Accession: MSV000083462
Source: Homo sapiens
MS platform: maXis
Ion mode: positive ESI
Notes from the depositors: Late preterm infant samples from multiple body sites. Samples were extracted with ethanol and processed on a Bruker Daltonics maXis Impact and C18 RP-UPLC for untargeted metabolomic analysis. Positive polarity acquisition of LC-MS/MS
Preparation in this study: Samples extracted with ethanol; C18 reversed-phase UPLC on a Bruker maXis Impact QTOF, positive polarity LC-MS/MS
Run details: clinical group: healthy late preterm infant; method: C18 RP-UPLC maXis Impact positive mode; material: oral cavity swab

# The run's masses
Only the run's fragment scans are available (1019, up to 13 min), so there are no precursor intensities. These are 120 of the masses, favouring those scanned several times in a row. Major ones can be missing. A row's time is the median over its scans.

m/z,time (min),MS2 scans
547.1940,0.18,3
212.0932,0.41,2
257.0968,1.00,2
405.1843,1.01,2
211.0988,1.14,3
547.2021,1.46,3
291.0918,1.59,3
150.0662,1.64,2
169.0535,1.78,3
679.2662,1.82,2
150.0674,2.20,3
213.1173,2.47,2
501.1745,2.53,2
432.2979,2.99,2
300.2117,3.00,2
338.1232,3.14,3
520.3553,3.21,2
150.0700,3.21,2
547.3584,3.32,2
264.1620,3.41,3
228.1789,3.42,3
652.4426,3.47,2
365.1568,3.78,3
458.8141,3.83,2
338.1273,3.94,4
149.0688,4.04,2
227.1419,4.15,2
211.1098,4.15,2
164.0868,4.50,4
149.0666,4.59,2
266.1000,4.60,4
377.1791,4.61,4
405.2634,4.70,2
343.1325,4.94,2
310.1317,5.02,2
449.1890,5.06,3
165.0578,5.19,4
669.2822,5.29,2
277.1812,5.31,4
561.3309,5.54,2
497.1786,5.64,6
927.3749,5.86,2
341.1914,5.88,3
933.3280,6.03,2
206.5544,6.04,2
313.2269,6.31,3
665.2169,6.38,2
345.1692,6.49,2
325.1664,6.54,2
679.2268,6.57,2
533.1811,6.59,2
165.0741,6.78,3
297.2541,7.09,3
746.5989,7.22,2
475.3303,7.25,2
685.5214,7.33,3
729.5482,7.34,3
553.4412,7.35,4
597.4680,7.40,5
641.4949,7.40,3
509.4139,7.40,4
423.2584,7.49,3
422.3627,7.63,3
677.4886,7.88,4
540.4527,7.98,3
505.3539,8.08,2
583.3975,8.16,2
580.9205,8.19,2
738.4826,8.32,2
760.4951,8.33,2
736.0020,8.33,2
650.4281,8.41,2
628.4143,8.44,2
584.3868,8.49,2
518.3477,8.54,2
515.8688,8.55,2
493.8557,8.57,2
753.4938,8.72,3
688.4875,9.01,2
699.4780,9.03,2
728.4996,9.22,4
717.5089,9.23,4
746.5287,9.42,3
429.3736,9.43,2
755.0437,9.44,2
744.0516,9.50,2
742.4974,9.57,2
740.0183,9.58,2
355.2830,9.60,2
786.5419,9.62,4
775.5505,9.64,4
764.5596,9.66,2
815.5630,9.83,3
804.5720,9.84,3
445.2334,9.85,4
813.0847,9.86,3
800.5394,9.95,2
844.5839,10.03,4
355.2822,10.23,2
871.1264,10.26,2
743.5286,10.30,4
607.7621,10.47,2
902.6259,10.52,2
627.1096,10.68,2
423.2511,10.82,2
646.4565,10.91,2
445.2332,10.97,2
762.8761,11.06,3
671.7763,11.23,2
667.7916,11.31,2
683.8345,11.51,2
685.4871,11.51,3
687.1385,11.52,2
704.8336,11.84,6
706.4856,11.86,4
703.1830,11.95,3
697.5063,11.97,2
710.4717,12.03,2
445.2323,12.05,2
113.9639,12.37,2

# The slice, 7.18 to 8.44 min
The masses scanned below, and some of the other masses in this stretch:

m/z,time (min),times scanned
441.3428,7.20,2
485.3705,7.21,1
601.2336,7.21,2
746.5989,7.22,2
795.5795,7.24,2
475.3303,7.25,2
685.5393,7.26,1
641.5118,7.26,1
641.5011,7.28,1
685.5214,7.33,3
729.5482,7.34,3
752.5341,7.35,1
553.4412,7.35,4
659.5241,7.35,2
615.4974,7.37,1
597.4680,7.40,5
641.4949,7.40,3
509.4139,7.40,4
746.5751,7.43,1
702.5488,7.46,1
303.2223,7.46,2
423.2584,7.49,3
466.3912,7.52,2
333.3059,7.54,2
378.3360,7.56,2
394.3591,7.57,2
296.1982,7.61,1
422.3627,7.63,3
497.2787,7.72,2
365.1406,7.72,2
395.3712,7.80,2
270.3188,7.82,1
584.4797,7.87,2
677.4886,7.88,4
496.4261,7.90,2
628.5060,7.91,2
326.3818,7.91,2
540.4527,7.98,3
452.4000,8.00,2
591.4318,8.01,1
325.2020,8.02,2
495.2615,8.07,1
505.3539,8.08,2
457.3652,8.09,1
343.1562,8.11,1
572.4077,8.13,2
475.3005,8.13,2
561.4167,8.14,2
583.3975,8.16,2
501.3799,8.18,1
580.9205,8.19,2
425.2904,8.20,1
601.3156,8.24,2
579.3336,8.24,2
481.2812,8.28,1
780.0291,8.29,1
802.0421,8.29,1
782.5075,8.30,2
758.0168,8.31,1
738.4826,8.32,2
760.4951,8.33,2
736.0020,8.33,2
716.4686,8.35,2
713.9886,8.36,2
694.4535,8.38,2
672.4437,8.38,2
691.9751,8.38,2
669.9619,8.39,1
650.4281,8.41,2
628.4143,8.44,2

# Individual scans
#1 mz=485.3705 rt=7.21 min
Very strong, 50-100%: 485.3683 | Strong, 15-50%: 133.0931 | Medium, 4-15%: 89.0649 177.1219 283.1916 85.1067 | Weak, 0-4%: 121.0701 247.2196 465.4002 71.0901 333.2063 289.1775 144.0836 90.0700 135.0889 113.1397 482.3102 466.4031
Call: Not annotated.

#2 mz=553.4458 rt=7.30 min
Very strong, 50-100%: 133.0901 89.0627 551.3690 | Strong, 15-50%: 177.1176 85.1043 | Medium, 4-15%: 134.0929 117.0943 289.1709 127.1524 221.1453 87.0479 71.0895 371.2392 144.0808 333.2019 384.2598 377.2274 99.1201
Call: Best ion formula, uncertain: C28H61N2O8+. This ion alone may not settle the call. Much of the strong signal is not assigned to this ion.

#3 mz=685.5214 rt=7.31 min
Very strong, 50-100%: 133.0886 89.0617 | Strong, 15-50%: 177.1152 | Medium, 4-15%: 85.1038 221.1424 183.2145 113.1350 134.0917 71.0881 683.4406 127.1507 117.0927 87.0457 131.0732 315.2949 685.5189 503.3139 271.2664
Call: Fragments with one fitting formula: 89.0617 C4H9O2+, 87.0457 C4H7O2+. Commonly read as 89.0617 (polyethylene glycol unit), though other structures fit.

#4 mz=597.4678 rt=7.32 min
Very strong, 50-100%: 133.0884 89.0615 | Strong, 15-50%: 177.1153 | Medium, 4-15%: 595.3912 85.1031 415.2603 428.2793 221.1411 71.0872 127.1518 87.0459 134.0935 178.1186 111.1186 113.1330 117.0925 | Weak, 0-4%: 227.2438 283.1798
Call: Fragments with one fitting formula: 113.1330 C8H17+, 111.1186 C8H15+, 89.0615 C4H9O2+, 87.0459 C4H7O2+, 85.1031 C6H13+, 71.0872 C5H11+. Commonly read as 89.0615 (polyethylene glycol unit), though other structures fit.

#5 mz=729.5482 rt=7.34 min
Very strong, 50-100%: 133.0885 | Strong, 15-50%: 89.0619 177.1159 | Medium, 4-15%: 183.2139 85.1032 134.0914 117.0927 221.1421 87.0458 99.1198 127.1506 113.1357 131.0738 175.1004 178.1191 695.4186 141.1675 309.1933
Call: Fragments with one fitting formula: 87.0458 C4H7O2+, 85.1032 C6H13+.

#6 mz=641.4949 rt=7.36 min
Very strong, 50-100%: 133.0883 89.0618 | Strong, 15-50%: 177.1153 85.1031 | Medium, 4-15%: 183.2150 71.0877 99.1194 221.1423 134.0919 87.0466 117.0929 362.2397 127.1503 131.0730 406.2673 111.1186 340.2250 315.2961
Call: Fragments with one fitting formula: 117.0929 C6H13O2+, 85.1031 C6H13+.

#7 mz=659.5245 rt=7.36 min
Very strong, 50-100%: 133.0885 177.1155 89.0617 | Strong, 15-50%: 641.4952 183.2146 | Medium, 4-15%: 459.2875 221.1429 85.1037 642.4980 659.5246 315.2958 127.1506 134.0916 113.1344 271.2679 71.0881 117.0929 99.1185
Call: Fragments with one fitting formula: 117.0929 C6H13O2+, 113.1344 C8H17+, 89.0617 C4H9O2+. Commonly read as 89.0617 (polyethylene glycol unit), though other structures fit.

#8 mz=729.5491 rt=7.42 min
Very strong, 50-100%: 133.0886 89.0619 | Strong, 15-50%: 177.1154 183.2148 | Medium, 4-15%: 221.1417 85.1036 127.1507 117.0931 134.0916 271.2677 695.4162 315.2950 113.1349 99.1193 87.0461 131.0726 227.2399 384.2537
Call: Fragments with one fitting formula: 117.0931 C6H13O2+, 87.0461 C4H7O2+.

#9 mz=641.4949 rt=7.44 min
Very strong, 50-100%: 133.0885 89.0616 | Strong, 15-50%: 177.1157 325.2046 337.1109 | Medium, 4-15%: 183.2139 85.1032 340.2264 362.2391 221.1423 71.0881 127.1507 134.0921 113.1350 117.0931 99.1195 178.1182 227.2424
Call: Fragments with one fitting formula: 117.0931 C6H13O2+, 89.0616 C4H9O2+, 85.1032 C6H13+. Commonly read as 89.0616 (polyethylene glycol unit), though other structures fit.

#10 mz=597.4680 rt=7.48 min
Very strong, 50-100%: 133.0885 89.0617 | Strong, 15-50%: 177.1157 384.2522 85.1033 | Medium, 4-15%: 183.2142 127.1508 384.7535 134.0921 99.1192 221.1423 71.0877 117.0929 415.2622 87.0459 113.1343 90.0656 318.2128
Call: Fragments with one fitting formula: 117.0929 C6H13O2+, 113.1343 C8H17+, 89.0617 C4H9O2+, 87.0459 C4H7O2+. Commonly read as 89.0617 (polyethylene glycol unit), though other structures fit.

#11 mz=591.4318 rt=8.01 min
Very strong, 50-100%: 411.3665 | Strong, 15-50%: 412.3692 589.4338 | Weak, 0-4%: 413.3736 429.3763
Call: Ion C35H59O7+, likely [M+H]+ of C35H58O7; structure open. This scan alone may not settle the call. Estimated probability 0.80.
Structure candidates for C35H58O7 [M+H]+, most likely first:
- CCC(CCC(C)C1CCC2C3C(=O)C=C4CC(OC5OC(CO)C(O)C(O)C5O)CCC4(C)C3CCC12C)C(C)C: 0.38
- something else: 0.62
Fragment ions:
- 411.3665: C29H47O+ (C6H12O6 lost)

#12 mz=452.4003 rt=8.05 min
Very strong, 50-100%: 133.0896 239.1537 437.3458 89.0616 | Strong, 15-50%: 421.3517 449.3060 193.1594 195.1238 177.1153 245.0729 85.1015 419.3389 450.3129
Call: Fragments with one fitting formula: 89.0616 C4H9O2+, 85.1015 C6H13+. Commonly read as 89.0616 (polyethylene glycol unit), though other structures fit.

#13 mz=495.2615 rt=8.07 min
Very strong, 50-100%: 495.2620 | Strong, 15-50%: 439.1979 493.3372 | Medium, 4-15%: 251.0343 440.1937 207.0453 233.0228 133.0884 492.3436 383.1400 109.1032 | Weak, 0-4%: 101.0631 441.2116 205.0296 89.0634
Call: Best ion formula, uncertain: C30H40O4P+. This scan alone may not settle the call.

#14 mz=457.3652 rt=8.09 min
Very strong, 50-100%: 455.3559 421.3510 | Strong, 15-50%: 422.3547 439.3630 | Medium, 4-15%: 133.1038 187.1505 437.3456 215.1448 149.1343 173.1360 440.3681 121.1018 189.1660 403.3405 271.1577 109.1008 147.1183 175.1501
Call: Formula candidates: C30H49O3+ 0.35. Fragments with one fitting formula: 149.1343 C11H17+.

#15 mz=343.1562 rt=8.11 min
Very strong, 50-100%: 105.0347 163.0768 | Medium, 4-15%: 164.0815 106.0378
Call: [M+H]+ of C20H22O5; best candidate, uncertain: Di(propylene glycol) dibenzoate, CC(COCC(C)OC(=O)c1ccccc1)OC(=O)c1ccccc1. Estimated probability 0.61. Likely class: Benzene and substituted derivatives.
Structure candidates for C20H22O5 [M+H]+, most likely first:
- Di(propylene glycol) dibenzoate, CC(COCC(C)OC(=O)c1ccccc1)OC(=O)c1ccccc1: 0.61
- 2-(2-benzoyloxypropoxy)propyl benzoate, CC(COC(=O)c1ccccc1)OCC(C)OC(=O)c1ccccc1: 0.11
- 3-(3-benzoyloxypropoxy)propyl benzoate, O=C(OCCCOCCCOC(=O)c1ccccc1)c1ccccc1: 0.10
- 2-(1-benzoyloxypropan-2-yloxy)propyl benzoate, CC(COC(=O)c1ccccc1)OC(C)COC(=O)c1ccccc1: 0.09
- something else: 0.09
Fragment ions:
- 105.0347: C7H5O+
- 163.0768: C10H11O2+ (C10H12O3 lost)

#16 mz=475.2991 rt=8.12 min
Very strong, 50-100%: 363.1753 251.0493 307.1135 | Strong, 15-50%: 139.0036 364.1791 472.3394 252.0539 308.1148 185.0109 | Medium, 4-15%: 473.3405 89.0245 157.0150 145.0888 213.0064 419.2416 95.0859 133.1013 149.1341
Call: [M+H]+ of C28H43O4P; best candidate, uncertain: bis(2,4-ditert-butylphenyl) hydrogen phosphate, CC(C)(C)c1ccc(OP(=O)(O)Oc2ccc(C(C)(C)C)cc2C(C)(C)C)c(C(C)(C)C)c1.

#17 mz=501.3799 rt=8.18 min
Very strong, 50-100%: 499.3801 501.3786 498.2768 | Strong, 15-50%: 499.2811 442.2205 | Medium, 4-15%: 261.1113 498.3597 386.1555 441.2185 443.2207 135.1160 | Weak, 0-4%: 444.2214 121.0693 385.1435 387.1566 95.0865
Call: Best ion formula, uncertain: C26H54NaO7+. This ion alone may not settle the call. Much of the strong signal is not assigned to this ion.

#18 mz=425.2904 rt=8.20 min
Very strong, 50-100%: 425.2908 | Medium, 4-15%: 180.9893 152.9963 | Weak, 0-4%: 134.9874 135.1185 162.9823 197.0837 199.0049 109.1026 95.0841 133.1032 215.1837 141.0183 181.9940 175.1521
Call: Fragments with one fitting formula: 135.1185 C10H15+, 109.1026 C8H13+.

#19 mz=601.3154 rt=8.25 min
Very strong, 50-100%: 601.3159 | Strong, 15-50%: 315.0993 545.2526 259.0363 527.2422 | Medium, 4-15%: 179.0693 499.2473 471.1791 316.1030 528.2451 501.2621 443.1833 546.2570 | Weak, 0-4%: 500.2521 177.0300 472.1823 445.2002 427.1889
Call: Ion C28H51NaO10P+, likely [M+Na]+ of C28H51O10P; structure open. This scan alone may not settle the call. Estimated probability 0.78.
Fragment ions:
- 427.1889: C19H33NaO7P+ (C9H18O3 lost)
- 443.1833: C19H33NaO8P+ (C9H18O2 lost)
- 471.1791: C20H33NaO9P+ (C8H18O lost)
- 527.2422: C24H41NaO9P+ (C4H10O lost)
- 545.2526: C24H43NaO10P+ (C4H8 lost)
- 601.3159: C28H51NaO10P+ (precursor)

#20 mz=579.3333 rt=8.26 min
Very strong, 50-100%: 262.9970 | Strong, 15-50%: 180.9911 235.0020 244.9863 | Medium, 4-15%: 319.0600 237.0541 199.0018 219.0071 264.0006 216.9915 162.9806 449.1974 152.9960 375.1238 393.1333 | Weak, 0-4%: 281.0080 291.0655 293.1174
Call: Elutes with scan 19, and the two masses fit one molecule, C28H51O10P, as [M+Na]+ there and [M+H]+ here. That would make the ion C28H52O10P+.

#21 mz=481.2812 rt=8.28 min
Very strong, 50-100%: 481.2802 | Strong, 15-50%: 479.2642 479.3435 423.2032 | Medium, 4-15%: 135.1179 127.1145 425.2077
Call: Best ion formula, uncertain: C32H37N2O2+. This scan alone may not settle the call.

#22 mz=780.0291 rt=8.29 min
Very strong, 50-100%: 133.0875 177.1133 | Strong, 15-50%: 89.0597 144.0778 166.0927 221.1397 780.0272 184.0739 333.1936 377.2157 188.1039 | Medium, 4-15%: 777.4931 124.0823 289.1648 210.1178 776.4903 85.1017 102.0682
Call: Fragments with one fitting formula: 89.0597 C4H9O2+, 85.1017 C6H13+. Commonly read as 89.0597 (polyethylene glycol unit), though other structures fit.

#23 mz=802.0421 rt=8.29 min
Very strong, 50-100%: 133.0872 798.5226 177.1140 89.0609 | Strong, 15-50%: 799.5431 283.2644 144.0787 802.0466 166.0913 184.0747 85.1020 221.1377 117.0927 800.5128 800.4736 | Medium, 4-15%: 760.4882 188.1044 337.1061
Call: Fragments with one fitting formula: 89.0609 C4H9O2+, 85.1020 C6H13+. Commonly read as 89.0609 (polyethylene glycol unit), though other structures fit.

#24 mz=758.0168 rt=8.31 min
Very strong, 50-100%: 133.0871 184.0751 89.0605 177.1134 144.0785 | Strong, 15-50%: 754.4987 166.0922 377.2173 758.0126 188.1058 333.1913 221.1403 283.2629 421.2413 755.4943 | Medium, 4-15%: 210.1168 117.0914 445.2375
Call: Fragments with one fitting formula: 89.0605 C4H9O2+. Commonly read as 89.0605 (polyethylene glycol unit), though other structures fit.

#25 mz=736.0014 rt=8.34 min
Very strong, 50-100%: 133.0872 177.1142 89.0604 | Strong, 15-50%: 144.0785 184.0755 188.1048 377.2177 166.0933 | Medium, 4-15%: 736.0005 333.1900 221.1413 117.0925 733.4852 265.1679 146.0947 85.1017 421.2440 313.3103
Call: Fragments with one fitting formula: 89.0604 C4H9O2+, 85.1017 C6H13+. Commonly read as 89.0604 (polyethylene glycol unit), though other structures fit.

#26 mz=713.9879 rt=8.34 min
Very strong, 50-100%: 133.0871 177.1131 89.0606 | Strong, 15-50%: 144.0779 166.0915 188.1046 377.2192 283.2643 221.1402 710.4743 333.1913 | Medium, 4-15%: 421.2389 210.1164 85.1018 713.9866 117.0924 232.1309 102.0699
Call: Fragments with one fitting formula: 89.0606 C4H9O2+, 85.1018 C6H13+. Commonly read as 89.0606 (polyethylene glycol unit), though other structures fit.

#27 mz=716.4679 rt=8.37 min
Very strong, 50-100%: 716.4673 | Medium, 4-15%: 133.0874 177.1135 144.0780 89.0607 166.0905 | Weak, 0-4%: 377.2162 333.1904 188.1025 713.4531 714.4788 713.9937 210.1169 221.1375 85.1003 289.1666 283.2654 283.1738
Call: Best ion formula, uncertain: C34H70NO12S+. This scan alone may not settle the call. Estimated probability 0.62.
Fragment ions:
- 85.1003: C6H13+
- 89.0607: C4H9O2+
- 133.0874: C6H13O3+
- 166.0905: C6H16NO2S+
- 177.1135: C8H17O4+
- 210.1169: C8H20NO3S+
- 283.2654: C18H35O2+
- 289.1666: C14H25O6+
- 716.4673: C34H70NO12S+ (precursor)

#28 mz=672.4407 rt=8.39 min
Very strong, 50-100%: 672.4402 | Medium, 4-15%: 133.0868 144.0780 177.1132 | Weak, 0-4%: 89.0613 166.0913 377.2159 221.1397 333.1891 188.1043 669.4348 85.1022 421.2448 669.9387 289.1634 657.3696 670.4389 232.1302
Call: Fragments with one fitting formula: 89.0613 C4H9O2+, 85.1022 C6H13+. Commonly read as 89.0613 (polyethylene glycol unit), though other structures fit.

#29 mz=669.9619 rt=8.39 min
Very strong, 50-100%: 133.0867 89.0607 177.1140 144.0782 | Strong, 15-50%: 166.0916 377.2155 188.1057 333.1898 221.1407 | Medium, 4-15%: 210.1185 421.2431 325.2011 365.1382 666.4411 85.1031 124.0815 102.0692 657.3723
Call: Fragments with one fitting formula: 89.0607 C4H9O2+, 85.1031 C6H13+. Commonly read as 89.0607 (polyethylene glycol unit), though other structures fit.

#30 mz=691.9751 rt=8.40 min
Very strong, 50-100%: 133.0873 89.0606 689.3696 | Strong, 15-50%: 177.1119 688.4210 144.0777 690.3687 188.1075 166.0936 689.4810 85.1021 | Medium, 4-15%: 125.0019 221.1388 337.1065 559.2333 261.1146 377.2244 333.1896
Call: Fragments with one fitting formula: 89.0606 C4H9O2+, 85.1021 C6H13+. Commonly read as 89.0606 (polyethylene glycol unit), though other structures fit.

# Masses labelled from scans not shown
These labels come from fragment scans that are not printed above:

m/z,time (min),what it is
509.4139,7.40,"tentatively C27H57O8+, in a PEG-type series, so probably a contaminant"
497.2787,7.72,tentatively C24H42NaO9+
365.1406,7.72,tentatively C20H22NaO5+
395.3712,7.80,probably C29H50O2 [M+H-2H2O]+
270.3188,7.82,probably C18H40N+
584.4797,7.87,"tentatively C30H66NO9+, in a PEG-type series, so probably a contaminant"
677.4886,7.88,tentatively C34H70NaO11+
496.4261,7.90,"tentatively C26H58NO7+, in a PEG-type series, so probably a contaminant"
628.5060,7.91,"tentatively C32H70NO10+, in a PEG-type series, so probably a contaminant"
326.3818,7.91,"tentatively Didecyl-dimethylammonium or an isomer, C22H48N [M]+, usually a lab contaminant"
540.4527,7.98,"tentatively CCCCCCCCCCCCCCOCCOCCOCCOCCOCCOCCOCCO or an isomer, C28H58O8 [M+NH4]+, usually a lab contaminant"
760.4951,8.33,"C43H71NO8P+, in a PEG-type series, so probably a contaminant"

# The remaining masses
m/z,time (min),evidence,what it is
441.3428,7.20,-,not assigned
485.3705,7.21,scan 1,not assigned
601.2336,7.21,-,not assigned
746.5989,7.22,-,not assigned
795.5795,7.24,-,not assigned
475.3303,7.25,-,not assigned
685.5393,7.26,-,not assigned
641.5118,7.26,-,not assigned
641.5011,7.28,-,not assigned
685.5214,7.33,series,"probably a PEG-type polymer or detergent, one of a series 44.026 Da apart in neutral mass"
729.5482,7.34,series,"probably a PEG-type polymer or detergent, one of a series 44.026 Da apart in neutral mass"
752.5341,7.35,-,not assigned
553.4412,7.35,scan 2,tentatively C28H61N2O8+ (the spectrum may be mixed)
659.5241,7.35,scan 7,not assigned
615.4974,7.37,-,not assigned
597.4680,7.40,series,"probably a PEG-type polymer or detergent, one of a series 44.026 Da apart in neutral mass"
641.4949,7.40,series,"probably a PEG-type polymer or detergent, one of a series 44.026 Da apart in neutral mass"
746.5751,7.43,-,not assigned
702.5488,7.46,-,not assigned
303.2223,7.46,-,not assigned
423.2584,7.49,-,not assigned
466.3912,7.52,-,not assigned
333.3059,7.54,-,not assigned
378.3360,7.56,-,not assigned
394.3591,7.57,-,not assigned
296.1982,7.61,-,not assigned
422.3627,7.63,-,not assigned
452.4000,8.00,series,"probably a PEG-type polymer or detergent, one of a series 44.026 Da apart in neutral mass"
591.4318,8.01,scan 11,probably C35H58O7 [M+H]+
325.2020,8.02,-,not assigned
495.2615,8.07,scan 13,tentatively C30H40O4P+
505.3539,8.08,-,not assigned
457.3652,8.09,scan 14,not assigned
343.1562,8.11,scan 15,"tentatively Di(propylene glycol) dibenzoate, C20H22O5 [M+H]+, usually a lab contaminant"
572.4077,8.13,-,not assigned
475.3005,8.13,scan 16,"tentatively bis(2,4-ditert-butylphenyl) hydrogen phosphate, C28H43O4P [M+H]+, usually a lab contaminant"
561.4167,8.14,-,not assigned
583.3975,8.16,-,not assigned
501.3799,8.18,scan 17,tentatively C26H54NaO7+ (the spectrum may be mixed)
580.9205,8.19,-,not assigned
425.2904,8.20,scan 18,not assigned
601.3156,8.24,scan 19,probably C28H51O10P [M+Na]+
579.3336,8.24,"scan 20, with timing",probably [M+H]+ of the molecule that gives 601.3156 (C28H51O10P)
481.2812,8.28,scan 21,tentatively C32H37N2O2+
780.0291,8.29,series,"probably a PEG-type polymer or detergent, one of a series 44.026 Da apart in neutral mass"
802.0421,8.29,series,"probably a PEG-type polymer or detergent, one of a series 44.026 Da apart in neutral mass"
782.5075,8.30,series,"probably a PEG-type polymer or detergent, one of a series 44.026 Da apart in neutral mass"
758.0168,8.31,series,"probably a PEG-type polymer or detergent, one of a series 44.026 Da apart in neutral mass"
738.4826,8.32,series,"probably a PEG-type polymer or detergent, one of a series 44.026 Da apart in neutral mass"
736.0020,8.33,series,"probably a PEG-type polymer or detergent, one of a series 44.026 Da apart in neutral mass"
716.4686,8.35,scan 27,"tentatively C34H70NO12S+, in a PEG-type series, so probably a contaminant"
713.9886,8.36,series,"probably a PEG-type polymer or detergent, one of a series 44.026 Da apart in neutral mass"
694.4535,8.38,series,"probably a PEG-type polymer or detergent, one of a series 44.026 Da apart in neutral mass"
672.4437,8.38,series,"probably a PEG-type polymer or detergent, one of a series 44.026 Da apart in neutral mass"
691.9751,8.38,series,"probably a PEG-type polymer or detergent, one of a series 44.026 Da apart in neutral mass"
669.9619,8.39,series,"probably a PEG-type polymer or detergent, one of a series 44.026 Da apart in neutral mass"
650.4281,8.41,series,"probably a PEG-type polymer or detergent, one of a series 44.026 Da apart in neutral mass"
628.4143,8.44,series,"probably a PEG-type polymer or detergent, one of a series 44.026 Da apart in neutral mass"

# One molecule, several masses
- At 8.24 min, 2 masses probably come from one molecule, C28H51O10P: 601.3156 [M+Na]+ and 579.3336 [M+H]+.